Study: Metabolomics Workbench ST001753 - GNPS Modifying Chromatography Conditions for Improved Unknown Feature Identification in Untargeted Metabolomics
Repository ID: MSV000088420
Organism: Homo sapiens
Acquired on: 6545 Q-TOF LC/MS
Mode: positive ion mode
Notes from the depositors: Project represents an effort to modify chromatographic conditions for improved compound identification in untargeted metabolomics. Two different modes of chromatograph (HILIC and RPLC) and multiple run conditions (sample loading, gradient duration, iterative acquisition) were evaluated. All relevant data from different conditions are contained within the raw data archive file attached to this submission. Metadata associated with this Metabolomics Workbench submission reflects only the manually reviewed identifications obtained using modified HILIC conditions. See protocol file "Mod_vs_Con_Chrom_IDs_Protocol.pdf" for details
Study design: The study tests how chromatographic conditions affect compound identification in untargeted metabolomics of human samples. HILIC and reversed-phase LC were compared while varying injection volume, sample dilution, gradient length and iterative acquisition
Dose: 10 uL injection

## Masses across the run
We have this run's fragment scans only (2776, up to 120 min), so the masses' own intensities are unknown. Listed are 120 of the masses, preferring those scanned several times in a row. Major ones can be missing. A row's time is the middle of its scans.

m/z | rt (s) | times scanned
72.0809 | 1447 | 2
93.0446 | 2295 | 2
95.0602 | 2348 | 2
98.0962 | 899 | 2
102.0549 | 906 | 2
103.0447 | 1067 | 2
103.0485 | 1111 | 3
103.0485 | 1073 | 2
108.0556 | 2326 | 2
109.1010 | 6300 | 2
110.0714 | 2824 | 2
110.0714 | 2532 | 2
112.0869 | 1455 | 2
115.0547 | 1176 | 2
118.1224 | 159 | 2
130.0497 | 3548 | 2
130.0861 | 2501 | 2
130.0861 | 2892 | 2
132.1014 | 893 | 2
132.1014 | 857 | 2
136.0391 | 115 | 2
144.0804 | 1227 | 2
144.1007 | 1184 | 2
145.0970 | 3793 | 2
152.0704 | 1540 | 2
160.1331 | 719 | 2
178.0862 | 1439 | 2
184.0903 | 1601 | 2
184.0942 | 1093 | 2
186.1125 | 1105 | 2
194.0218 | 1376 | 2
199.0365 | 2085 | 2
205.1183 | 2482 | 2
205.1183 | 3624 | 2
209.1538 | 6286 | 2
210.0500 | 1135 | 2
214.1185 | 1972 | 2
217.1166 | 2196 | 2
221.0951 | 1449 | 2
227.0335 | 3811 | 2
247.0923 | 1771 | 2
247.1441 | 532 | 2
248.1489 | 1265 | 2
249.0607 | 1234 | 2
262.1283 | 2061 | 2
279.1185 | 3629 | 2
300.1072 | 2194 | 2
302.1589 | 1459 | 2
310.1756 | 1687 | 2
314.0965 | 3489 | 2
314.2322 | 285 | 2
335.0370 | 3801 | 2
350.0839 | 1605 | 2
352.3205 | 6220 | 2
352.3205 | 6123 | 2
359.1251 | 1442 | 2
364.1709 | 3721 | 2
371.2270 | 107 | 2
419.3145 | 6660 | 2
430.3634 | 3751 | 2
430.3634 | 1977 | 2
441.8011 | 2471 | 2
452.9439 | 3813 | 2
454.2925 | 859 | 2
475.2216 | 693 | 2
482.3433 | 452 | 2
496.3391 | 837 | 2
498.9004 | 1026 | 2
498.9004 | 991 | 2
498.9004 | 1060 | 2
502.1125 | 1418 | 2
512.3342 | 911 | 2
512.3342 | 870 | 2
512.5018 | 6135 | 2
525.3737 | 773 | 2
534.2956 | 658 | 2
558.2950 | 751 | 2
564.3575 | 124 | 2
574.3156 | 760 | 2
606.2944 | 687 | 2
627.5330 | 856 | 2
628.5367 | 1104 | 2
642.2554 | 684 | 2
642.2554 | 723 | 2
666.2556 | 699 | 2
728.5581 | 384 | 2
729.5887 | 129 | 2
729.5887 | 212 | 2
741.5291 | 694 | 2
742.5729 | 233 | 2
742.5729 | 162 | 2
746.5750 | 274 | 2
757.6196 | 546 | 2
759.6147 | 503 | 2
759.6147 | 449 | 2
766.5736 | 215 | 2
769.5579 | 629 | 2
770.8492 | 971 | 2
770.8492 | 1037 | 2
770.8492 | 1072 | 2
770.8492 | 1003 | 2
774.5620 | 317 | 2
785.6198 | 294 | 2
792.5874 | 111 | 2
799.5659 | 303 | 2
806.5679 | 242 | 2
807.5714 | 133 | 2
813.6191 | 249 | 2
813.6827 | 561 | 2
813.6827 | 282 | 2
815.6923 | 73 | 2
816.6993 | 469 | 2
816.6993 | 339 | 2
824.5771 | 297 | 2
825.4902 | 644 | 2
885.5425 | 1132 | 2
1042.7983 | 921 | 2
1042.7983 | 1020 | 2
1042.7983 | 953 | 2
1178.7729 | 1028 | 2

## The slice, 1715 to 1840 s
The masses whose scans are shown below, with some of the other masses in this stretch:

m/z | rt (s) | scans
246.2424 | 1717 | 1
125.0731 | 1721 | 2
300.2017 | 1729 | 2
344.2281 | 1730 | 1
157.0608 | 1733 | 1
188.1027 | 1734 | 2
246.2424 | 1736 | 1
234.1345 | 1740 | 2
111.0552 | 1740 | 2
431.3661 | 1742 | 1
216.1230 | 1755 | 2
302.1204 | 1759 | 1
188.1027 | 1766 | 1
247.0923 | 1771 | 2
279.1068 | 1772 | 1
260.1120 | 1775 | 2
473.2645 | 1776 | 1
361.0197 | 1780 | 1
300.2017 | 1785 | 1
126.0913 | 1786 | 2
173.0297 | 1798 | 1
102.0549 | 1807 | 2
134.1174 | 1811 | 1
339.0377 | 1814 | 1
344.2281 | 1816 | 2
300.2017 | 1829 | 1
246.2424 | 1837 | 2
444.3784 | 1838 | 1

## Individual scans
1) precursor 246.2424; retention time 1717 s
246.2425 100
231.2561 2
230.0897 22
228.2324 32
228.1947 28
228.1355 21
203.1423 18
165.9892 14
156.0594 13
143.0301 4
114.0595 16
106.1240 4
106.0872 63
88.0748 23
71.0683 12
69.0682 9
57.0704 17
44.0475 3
Ion formula C14H32NO2+; adduct and structure open.

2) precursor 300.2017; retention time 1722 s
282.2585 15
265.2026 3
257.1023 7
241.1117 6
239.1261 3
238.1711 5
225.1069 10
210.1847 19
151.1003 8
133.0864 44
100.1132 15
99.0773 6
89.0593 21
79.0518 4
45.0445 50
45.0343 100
Likely Hexaethylene glycol, OCCOCCOCCOCCOCCOCCO (C12H26O7, [M+NH4]+). A better scan would help confirm this. Confidence 0.82.
Ranked candidates for C12H26O7 [M+NH4]+:
  Hexaethylene glycol, OCCOCCOCCOCCOCCOCCO, p=0.82
  not listed, p=0.18
Assigned peaks:
  133.0864: C6H13O3+ from *CCOCCOCCO
  89.0593: C4H9O2+ from *CCOCCO
  45.0343: C2H5O+

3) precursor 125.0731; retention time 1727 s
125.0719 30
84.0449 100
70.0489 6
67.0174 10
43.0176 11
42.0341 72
Fragments with one fitting formula: 84.0449 C4H6NO+, 42.0341 C2H4N+. Often a marker: 84.0449 (glutamate or glutamine fragment); isomers are possible.

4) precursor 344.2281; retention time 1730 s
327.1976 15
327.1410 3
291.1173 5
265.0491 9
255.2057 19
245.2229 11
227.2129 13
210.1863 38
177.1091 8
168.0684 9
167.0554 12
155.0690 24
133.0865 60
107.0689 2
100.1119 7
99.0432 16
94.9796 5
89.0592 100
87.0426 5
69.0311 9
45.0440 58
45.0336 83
Fragments with one fitting formula: 100.1119 C6H14N+, 89.0592 C4H9O2+, 45.0336 C2H5O+. Often a marker: 89.0592 (polyethylene glycol unit); isomers are possible.

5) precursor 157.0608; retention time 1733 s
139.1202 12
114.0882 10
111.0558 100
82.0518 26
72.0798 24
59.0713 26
Likely formula C6H8N2O3 ([M+H]+, ion C6H9N2O3+). Confidence 0.97.
Ranked candidates for C6H8N2O3 [M+H]+:
  O=C(O)C(O)Cc1c[nH]cn1, p=0.49
  not listed, p=0.51
Assigned peaks:
  111.0558: C5H7N2O+ (CH2O2 lost)

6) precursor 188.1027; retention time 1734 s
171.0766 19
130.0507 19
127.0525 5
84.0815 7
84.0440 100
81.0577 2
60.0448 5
Likely formula C7H13N3O3 ([M+H]+, ion C7H14N3O3+). Confidence 0.93.
Ranked candidates for C7H13N3O3 [M+H]+:
  CC(=N)NC(=O)CCC(N)C(=O)O (in silico), p=0.13
  CC(=O)NC(CCC(=N)N)C(=O)O (in silico), p=0.05
  5-amino-2-(1-aminoethylideneamino)-5-oxopentanoic acid, CC(N)=NC(CCC(N)=O)C(=O)O, p=0.05
  not listed, p=0.77
Assigned peaks:
  171.0766: C7H11N2O3+ (NH3 lost)
  84.0815: C5H10N+
  84.0440: C4H6NO+
  60.0448: C2H6NO+

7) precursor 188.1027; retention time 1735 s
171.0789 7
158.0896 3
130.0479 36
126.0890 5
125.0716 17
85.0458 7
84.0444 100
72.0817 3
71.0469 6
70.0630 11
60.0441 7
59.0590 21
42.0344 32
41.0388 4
Likely formula C7H13N3O3 ([M+H]+, ion C7H14N3O3+). A better scan would help confirm this. Confidence 0.89.
Ranked candidates for C7H13N3O3 [M+H]+:
  CC(=N)NC(=O)CCC(N)C(=O)O (in silico), p=0.12
  CC(=O)NC(CCC(=N)N)C(=O)O (in silico), p=0.05
  5-amino-2-(1-aminoethylideneamino)-5-oxopentanoic acid, CC(N)=NC(CCC(N)=O)C(=O)O, p=0.05
  not listed, p=0.78
Assigned peaks:
  125.0716: C6H9N2O+ (CH5NO2 lost)
  84.0444: C4H6NO+
  60.0441: C2H6NO+
  42.0344: C2H4N+
  41.0388: C3H5+

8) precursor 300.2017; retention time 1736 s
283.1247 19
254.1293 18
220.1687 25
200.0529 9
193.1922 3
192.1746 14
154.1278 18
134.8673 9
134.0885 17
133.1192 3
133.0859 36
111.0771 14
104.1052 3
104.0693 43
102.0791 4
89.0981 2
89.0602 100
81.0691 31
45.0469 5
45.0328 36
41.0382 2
Likely Hexaethylene glycol, OCCOCCOCCOCCOCCOCCO (C12H26O7, [M+NH4]+). A better scan would help confirm this. Confidence 0.82.
Ranked candidates for C12H26O7 [M+NH4]+:
  Hexaethylene glycol, OCCOCCOCCOCCOCCOCCO, p=0.82
  not listed, p=0.18
Assigned peaks:
  133.0859: C6H13O3+ from *CCOCCOCCO
  89.0602: C4H9O2+ from *CCOCCO
  81.0691: C6H9+
  45.0328: C2H5O+

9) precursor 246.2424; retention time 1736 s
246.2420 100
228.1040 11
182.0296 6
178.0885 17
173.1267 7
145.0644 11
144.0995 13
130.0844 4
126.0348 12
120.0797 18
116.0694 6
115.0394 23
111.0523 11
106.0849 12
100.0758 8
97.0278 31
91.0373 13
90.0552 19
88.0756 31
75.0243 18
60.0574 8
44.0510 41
Ion formula probably C14H32NO2+.

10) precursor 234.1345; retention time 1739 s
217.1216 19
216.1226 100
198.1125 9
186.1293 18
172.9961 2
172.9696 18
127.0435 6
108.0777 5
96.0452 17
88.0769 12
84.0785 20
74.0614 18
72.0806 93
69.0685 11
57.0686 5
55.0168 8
Precursor loses C6H10O4 to 88.0769. Fragments with one fitting formula: 72.0806 C4H10N+.

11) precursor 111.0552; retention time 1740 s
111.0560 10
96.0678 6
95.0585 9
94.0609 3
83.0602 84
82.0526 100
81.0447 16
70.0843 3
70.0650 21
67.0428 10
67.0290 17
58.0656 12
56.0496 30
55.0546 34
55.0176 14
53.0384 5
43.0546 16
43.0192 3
Likely formula C5H6N2O ([M+H]+, ion C5H7N2O+). Confidence 0.94. Likely class: Azoles.
Ranked candidates for C5H6N2O [M+H]+:
  Imidazole-4-acetaldehyde, O=CCc1c[nH]cn1, p=0.46
  not listed, p=0.54
Assigned peaks:
  111.0560: precursor
  83.0602: C4H7N2+ (CO lost)
  81.0447: C4H5N2+ (CH2O lost)
  67.0290: C3H3N2+ (C2H4O lost)
  56.0496: C3H6N+ (C2HNO lost)
  55.0546: C4H7+ (CN2O lost)
  55.0176: C3H3O+ (C2H4N2 lost)
  53.0384: C4H5+ (CH2N2O lost)
  43.0546: C3H7+ (C2N2O lost)

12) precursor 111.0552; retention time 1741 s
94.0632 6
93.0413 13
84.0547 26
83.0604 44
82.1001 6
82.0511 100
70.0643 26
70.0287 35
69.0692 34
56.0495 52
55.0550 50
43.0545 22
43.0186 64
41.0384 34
Ion formula C5H7N2O+; adduct and structure open. Confidence 0.98.
Assigned peaks:
  83.0604: C4H7N2+ (CO lost)
  70.0287: C3H4NO+ (C2H3N lost)
  56.0495: C3H6N+ (C2HNO lost)
  55.0550: C4H7+ (CN2O lost)
  43.0545: C3H7+ (C2N2O lost)
  43.0186: C2H3O+ (C3H4N2 lost)
  41.0384: C3H5+ (C2H2N2O lost)

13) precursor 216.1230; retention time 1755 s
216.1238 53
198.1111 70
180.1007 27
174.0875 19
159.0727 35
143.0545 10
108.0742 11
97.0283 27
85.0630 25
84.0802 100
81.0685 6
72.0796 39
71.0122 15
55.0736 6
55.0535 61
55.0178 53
Ion formula C10H18NO4+; adduct and structure open. Confidence 0.94.
Assigned peaks:
  216.1238: precursor
  180.1007: C10H14NO2+ (2 H2O lost)
  97.0283: C5H5O2+
  84.0802: C5H10N+
  71.0122: C3H3O2+
  55.0535: C4H7+
  55.0178: C3H3O+

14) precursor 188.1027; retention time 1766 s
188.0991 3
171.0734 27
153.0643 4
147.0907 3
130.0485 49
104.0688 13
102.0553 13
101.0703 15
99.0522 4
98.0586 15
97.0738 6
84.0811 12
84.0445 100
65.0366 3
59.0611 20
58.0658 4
Likely formula C7H13N3O3 ([M+H]+, ion C7H14N3O3+). A better scan would help confirm this. Confidence 0.90.
Ranked candidates for C7H13N3O3 [M+H]+:
  CC(=N)NC(=O)CCC(N)C(=O)O (in silico), p=0.14
  5-amino-2-(1-aminoethylideneamino)-5-oxopentanoic acid, CC(N)=NC(CCC(N)=O)C(=O)O, p=0.05
  N-acetyl-2-aminopentanediamide, CC(=O)NC(=O)C(N)CCC(N)=O, p=0.04
  CC(=O)NC(CCC(=N)N)C(=O)O (in silico), p=0.03
  not listed, p=0.74
Assigned peaks:
  102.0553: C4H8NO2+ (C3H6N2O lost)
  101.0703: C4H9N2O+ (C3H5NO2 lost)
  84.0811: C5H10N+
  84.0445: C4H6NO+
  59.0611: C2H7N2+
  58.0658: C3H8N+

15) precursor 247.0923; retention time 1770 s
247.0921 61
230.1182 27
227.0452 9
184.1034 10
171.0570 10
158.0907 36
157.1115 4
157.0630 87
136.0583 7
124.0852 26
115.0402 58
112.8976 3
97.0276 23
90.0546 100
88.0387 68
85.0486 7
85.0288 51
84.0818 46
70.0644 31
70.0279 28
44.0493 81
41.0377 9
Likely formula C9H14N2O6 ([M+H]+, ion C9H15N2O6+). Confidence 0.76.
Ranked candidates for C9H14N2O6 [M+H]+:
  5,6-Dihydrouridine, O=C1CCN(C2OC(CO)C(O)C2O)C(=O)N1, p=0.39
  CC(=O)NC(CC(=O)O)C(=O)NC(C)C(=O)O, p=0.03
  NC(=O)CC(NC(=O)CCCC(=O)O)C(=O)O (in silico), p=0.03
  not listed, p=0.55
Assigned peaks:
  247.0921: precursor
  97.0276: C5H5O2+
  90.0546: C3H8NO2+
  88.0387: C3H6NO2+
  85.0288: C4H5O2+
  70.0644: C4H8N+
  70.0279: C3H4NO+
  44.0493: C2H6N+
  41.0377: C3H5+

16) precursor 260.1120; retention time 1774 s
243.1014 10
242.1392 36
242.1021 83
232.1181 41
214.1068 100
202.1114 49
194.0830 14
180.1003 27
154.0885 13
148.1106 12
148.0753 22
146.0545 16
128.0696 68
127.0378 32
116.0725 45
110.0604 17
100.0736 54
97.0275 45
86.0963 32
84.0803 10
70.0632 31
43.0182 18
Ion formula C11H18NO6+; adduct and structure open. Confidence 1.00.
Ranked candidates for C11H19NO7 [M+H-H2O]+:
  O=C(CN1CCCC1C(=O)O)C(O)C(O)C(O)CO, p=0.34
  N-(1-Deoxy-1-fructosyl)proline, O=C(O)C1CCCN1CC1(O)OC(CO)C(O)C1O, p=0.08
  not listed, p=0.58
Assigned peaks:
  242.1021: C11H16NO5+ (H2O lost)
  232.1181: C10H18NO5+ (CO lost)
  214.1068: C10H16NO4+ (CH2O2 lost)
  148.0753: C9H10NO+
  128.0696: C6H10NO2+
  127.0378: C6H7O3+
  110.0604: C6H8NO+
  97.0275: C5H5O2+
  86.0963: C5H12N+
  84.0803: C5H10N+
  43.0182: C2H3O+

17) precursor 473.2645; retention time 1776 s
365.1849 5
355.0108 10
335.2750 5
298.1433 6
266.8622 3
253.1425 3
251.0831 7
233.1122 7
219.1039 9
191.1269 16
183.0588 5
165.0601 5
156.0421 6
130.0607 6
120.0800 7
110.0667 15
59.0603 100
Fragments with one fitting formula: 120.0800 C8H10N+, 59.0603 C2H7N2+.

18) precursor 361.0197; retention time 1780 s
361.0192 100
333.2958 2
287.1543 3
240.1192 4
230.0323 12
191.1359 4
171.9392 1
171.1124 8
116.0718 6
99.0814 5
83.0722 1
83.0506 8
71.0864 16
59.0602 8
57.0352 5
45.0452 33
Fragments with one fitting formula: 59.0602 C2H7N2+.

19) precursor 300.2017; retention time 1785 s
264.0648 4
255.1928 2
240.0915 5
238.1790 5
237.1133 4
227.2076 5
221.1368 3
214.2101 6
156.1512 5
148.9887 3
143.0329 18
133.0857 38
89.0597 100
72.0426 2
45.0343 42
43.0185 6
Likely Hexaethylene glycol, OCCOCCOCCOCCOCCOCCO (C12H26O7, [M+NH4]+). Confidence 0.88.
Ranked candidates for C12H26O7 [M+NH4]+:
  Hexaethylene glycol, OCCOCCOCCOCCOCCOCCO, p=0.88
  not listed, p=0.12
Assigned peaks:
  143.0329: C6H7O4+
  133.0857: C6H13O3+ from *CCOCCOCCO
  89.0597: C4H9O2+ from *CCOCCO
  45.0343: C2H5O+
  43.0185: C2H3O+

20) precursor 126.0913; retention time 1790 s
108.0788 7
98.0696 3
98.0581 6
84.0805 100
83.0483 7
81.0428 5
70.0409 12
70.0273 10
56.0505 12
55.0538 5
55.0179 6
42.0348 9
Ion formula C7H12NO+; adduct and structure open. Confidence 0.98.
Assigned peaks:
  84.0805: C5H10N+ (C2H2O lost)
  83.0483: C5H7O+ (C2H5N lost)
  55.0538: C4H7+ (C3H5NO lost)
  55.0179: C3H3O+ (C4H9N lost)

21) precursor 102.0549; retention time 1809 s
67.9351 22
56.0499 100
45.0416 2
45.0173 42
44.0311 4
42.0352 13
Likely formula C4H7NO2 ([M+H]+, ion C4H8NO2+). Confidence 0.93.
Assigned peaks:
  56.0499: C3H6N+ (CH2O2 lost)

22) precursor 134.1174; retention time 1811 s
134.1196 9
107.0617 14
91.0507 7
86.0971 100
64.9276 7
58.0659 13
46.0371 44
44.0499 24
Likely formula C6H15NO2 ([M+H]+, ion C6H16NO2+). Confidence 0.89.
Assigned peaks:
  86.0971: C5H12N+ (CH4O2 lost)
  58.0659: C3H8N+ (C3H8O2 lost)
  44.0499: C2H6N+ (C4H10O2 lost)

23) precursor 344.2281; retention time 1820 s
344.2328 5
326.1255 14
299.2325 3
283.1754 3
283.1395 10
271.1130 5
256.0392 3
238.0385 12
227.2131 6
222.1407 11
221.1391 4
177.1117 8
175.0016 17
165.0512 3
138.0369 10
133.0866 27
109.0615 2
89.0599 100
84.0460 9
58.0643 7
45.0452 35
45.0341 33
Fragments with one fitting formula: 89.0599 C4H9O2+, 45.0341 C2H5O+. Often a marker: 89.0599 (polyethylene glycol unit); isomers are possible.

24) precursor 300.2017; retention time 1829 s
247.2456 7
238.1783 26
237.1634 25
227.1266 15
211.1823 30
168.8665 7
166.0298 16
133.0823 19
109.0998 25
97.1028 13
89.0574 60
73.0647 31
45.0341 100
Ion formula probably C12H30NO7+. This ion alone may not settle the call.

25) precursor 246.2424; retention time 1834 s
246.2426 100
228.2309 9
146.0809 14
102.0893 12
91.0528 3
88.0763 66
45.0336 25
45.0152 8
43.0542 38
Ion formula C14H32NO2+; adduct and structure open. Confidence 1.00.
Assigned peaks:
  246.2426: precursor
  88.0763: C4H10NO+
  45.0336: C2H5O+
  43.0542: C3H7+

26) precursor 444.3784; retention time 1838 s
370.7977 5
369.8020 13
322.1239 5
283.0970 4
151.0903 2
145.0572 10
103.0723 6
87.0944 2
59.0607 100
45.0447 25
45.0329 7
Ranked ion formulas (unconfirmed): C24H50N3O4+ 0.35. Fragments with one fitting formula: 59.0607 C2H7N2+, 45.0329 C2H5O+.

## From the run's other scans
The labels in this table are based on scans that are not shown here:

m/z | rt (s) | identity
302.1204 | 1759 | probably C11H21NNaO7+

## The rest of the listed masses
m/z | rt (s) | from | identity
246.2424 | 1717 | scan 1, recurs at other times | probably C14H32NO2+ (perhaps background, or a peak's tail)
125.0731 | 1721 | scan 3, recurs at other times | unknown (perhaps background, or a peak's tail)
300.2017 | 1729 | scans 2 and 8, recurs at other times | likely Hexaethylene glycol, C12H26O7 [M+NH4]+, usually a lab contaminant (perhaps background, or a peak's tail)
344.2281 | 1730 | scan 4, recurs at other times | unknown (perhaps background, or a peak's tail)
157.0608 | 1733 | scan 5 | probably C6H8N2O3 [M+H]+
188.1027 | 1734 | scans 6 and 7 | probably C7H13N3O3 [M+H]+
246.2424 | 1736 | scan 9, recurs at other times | tentatively C14H32NO2+ (perhaps background, or a peak's tail)
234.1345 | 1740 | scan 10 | unknown
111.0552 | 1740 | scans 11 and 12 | probably C5H6N2O [M+H]+
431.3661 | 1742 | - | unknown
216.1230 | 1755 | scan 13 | C10H18NO4+
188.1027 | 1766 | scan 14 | probably C7H13N3O3 [M+H]+
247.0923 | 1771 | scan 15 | probably C9H14N2O6 [M+H]+
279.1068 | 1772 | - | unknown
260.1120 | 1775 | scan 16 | C11H18NO6+
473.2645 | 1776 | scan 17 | unknown
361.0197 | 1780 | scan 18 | unknown
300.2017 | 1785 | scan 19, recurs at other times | likely Hexaethylene glycol, C12H26O7 [M+NH4]+, usually a lab contaminant (perhaps background, or a peak's tail)
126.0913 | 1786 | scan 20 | C7H12NO+
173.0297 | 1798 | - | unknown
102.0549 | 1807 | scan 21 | probably C4H7NO2 [M+H]+
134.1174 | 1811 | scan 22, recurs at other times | probably C6H15NO2 [M+H]+ (perhaps background, or a peak's tail)
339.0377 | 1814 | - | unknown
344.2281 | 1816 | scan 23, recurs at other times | unknown (perhaps background, or a peak's tail)
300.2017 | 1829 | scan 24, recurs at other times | tentatively C12H30NO7+ (perhaps background, or a peak's tail)
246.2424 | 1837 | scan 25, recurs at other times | C14H32NO2+ (perhaps background, or a peak's tail)
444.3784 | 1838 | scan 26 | unknown